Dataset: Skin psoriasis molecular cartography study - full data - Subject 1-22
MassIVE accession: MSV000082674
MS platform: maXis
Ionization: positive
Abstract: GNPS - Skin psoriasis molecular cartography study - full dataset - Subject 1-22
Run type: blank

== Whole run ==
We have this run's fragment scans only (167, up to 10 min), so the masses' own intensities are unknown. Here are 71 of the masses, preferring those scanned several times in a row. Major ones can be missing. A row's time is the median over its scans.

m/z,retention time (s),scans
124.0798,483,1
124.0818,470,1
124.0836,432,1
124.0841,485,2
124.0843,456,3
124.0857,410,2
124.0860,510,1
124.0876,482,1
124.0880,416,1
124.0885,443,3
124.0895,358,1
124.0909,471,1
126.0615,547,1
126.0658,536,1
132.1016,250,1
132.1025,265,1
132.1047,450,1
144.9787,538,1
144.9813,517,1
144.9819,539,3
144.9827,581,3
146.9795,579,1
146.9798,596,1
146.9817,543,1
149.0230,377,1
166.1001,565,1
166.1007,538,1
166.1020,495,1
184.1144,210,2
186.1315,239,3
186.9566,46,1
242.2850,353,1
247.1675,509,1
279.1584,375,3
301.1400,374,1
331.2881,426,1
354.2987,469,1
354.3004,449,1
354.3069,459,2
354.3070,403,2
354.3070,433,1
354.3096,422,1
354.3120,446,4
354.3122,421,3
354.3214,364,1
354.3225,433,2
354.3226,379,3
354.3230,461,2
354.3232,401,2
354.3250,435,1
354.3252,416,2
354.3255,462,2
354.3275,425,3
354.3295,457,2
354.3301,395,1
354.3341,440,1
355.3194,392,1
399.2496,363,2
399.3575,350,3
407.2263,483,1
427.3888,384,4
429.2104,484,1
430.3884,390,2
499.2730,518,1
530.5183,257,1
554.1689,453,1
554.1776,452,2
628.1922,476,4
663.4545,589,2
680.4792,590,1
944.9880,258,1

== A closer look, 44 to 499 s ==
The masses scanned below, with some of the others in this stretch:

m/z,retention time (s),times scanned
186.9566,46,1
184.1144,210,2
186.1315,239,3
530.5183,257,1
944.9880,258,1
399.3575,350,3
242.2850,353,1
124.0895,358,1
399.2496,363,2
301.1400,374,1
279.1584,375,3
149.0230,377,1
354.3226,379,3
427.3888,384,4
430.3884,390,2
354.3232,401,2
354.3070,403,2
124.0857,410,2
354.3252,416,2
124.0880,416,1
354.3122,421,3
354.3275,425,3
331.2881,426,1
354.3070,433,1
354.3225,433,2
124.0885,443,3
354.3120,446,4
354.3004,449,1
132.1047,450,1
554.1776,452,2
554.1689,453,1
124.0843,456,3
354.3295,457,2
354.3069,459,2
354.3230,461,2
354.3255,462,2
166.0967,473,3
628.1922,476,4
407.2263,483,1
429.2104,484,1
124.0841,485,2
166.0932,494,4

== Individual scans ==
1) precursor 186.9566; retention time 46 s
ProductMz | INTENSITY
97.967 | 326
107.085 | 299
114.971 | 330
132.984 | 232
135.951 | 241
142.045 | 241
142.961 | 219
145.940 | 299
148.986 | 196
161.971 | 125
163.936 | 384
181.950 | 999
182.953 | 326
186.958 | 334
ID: Reads as inorganic or metal-containing ion. A better scan would help confirm this. Confidence 0.75.

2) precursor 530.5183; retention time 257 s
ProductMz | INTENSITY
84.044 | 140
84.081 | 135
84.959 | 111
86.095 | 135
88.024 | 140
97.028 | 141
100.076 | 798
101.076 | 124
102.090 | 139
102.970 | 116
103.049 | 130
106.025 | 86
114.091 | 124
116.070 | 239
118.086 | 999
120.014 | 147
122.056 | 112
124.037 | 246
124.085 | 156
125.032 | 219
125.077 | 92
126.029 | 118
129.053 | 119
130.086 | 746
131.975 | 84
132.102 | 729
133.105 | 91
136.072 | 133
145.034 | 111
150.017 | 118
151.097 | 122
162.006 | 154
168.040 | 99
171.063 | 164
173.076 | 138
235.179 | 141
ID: By mass alone: 118.086 C5H12NO2+, 116.070 C5H10NO2+, 103.049 C3H7N2O2+, 86.095 C5H12N+, 84.081 C5H10N+, 84.044 C4H6NO+.

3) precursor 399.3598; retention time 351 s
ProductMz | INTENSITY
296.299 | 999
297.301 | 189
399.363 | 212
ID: The ion is C23H47N2O3+. A better scan would help confirm this. Much of the strong signal is not assigned to this ion.

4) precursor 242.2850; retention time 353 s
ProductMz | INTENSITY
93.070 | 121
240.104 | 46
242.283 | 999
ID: The ion is C16H36N+. A better scan would help confirm this.

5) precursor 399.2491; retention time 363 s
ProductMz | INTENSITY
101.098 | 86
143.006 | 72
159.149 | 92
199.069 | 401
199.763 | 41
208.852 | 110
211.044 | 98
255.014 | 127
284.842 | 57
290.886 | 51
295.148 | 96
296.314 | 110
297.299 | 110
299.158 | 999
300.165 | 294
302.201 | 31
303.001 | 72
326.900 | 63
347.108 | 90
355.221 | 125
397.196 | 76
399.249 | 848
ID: The ion is C18H40O7P+. Much of the strong signal is not assigned to this ion.

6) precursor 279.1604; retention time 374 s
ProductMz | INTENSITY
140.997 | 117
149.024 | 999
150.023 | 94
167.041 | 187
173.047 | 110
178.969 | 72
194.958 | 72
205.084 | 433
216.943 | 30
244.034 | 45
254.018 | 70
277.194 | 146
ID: Likely formula C16H22O4 ([M+H]+, ion C16H23O4+). Confidence 0.82. Likely class: Benzene and substituted derivatives. A better scan would help confirm this.
Peak assignments:
  205.084 C12H13O3+ (C4H10O lost)
  149.024 C8H5O3+

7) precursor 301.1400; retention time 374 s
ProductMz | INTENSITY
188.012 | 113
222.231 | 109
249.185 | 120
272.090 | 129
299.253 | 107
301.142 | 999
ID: Appears at about the same time as scan 6, and together they fit one molecule, C16H22O4, as [M+H]+ there and [M+Na]+ here. That would make the ion C16H22NaO4+.

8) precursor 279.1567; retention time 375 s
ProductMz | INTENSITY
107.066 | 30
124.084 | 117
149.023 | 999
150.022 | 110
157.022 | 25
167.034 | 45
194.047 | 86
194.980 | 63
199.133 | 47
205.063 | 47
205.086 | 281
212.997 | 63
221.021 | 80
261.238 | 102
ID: Likely formula C16H22O4 ([M+H]+, ion C16H23O4+). Confidence 0.81. Likely class: Benzene and substituted derivatives. A better scan would help confirm this.
Peak assignments:
  205.086 C12H13O3+ (C4H10O lost)
  199.133 C11H19O3+ (C5H4O lost)
  167.034 C8H7O4+
  149.023 C8H5O3+

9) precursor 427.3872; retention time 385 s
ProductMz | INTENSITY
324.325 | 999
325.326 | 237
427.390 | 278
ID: [M+H]+ of C25H50N2O3; a weak lead is carboxymethyl-dimethyl-[3-(octadecanoylamino)propyl]azanium, CCCCCCCCCCCCCCCCCC(=O)NCCC[N+](C)(C)CC(=O)[O-] or something close to it. Confidence 0.69.
Peak assignments:
  427.390 C25H51N2O3+ (precursor)
  324.325 C21H42NO+

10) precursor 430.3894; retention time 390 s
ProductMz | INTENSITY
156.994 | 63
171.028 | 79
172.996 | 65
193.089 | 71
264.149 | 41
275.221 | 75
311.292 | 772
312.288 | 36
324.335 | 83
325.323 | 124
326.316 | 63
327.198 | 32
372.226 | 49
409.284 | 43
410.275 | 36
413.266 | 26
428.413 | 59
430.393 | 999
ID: Formula candidates: C25H52NO4+ 0.46.

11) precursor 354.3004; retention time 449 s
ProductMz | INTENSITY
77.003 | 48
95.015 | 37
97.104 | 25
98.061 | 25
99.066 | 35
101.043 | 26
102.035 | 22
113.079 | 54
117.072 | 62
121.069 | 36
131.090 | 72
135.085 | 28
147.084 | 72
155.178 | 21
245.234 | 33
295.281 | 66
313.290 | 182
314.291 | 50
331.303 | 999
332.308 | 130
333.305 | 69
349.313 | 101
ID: Tentative composition C21H40NO3+. Much of the strong signal is not assigned to this ion.

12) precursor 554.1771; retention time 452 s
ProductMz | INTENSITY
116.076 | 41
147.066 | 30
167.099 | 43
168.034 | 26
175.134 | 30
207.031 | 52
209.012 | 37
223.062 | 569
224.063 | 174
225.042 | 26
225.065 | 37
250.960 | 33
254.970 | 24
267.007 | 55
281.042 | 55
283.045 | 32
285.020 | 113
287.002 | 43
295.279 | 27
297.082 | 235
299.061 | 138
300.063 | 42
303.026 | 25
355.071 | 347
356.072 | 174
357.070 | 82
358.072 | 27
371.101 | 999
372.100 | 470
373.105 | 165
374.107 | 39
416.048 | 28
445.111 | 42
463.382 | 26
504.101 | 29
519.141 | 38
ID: Reads as siloxane background ion. Confidence 0.95.

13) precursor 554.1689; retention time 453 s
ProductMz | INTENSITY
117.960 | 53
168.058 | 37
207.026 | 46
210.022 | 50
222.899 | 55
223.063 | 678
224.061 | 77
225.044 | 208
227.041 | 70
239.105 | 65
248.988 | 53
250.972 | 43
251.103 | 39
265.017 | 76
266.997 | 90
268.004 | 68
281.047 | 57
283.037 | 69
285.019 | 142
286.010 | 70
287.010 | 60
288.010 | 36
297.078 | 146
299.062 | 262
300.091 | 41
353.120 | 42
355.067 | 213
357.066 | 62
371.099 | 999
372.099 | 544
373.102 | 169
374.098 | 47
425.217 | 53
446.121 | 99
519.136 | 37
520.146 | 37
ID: Reads as siloxane background ion. Confidence 0.95.

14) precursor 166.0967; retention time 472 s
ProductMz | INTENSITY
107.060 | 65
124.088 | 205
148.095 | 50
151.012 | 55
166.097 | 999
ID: Tentative composition C8H12N3O+. A better scan would help confirm this.

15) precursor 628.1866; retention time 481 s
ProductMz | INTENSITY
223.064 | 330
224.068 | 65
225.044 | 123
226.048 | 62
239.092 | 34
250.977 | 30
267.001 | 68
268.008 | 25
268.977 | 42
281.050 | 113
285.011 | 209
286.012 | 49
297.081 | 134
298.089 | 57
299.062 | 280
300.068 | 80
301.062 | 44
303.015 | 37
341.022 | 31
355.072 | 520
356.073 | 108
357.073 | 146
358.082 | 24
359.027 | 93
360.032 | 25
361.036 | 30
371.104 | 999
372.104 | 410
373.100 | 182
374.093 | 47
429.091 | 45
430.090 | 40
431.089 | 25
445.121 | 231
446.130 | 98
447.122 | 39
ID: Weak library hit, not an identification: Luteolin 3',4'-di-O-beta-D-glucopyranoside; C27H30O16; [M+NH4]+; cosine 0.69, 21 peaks.

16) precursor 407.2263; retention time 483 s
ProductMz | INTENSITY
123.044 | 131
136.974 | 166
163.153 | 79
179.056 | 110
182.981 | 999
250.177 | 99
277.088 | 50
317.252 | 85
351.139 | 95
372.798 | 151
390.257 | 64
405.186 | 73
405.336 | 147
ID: Tentative composition C20H39O4S2+. A better scan would help confirm this. Much of the strong signal is not assigned to this ion.

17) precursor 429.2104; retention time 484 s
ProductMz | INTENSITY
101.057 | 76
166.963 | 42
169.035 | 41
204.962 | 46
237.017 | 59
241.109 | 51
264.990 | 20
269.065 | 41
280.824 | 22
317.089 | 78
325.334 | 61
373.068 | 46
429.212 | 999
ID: Tentative composition C20H38NaO4S2+. This ion alone may not settle the call.

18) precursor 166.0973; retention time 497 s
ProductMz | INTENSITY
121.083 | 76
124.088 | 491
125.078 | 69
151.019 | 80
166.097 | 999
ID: Tentative composition C8H12N3O+.

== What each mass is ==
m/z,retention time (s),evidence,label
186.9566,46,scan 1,probably an inorganic or metal-containing ion
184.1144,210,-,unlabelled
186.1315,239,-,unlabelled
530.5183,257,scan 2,unlabelled
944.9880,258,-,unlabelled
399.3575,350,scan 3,probably C23H47N2O3+ (the spectrum may be mixed)
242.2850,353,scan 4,probably C16H36N+
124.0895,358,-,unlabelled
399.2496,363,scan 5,probably C18H40O7P+ (the spectrum may be mixed)
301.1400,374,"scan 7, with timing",probably [M+Na]+ of the molecule that gives 279.1584 (C16H22O4)
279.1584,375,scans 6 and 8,probably C16H22O4 [M+H]+
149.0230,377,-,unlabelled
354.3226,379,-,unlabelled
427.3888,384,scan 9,"tentatively carboxymethyl-dimethyl-[3-(octadecanoylamino)propyl]azanium or an isomer, C25H50N2O3 [M+H]+, usually a lab contaminant"
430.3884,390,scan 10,unlabelled
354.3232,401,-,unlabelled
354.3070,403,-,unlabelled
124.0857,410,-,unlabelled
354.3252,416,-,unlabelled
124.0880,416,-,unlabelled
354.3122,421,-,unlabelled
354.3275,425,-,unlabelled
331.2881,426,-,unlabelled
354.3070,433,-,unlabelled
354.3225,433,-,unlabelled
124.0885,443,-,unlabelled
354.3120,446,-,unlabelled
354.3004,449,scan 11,tentatively C21H40NO3+ (the spectrum may be mixed)
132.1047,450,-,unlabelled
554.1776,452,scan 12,probably a siloxane background ion
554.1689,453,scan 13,probably a siloxane background ion
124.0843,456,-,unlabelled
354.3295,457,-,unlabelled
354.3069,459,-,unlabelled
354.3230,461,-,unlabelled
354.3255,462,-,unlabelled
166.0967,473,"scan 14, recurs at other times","tentatively C8H12N3O+ (perhaps background, or a peak's tail)"
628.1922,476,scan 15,unlabelled
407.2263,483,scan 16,tentatively C20H39O4S2+ (the spectrum may be mixed)
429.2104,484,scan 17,tentatively C20H38NaO4S2+
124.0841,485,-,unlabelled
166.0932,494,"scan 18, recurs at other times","tentatively C8H12N3O+ (perhaps background, or a peak's tail)"

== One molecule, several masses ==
- At 375 s, 2 masses probably come from one molecule, C16H22O4: 279.1584 [M+H]+ and 301.1400 [M+Na]+.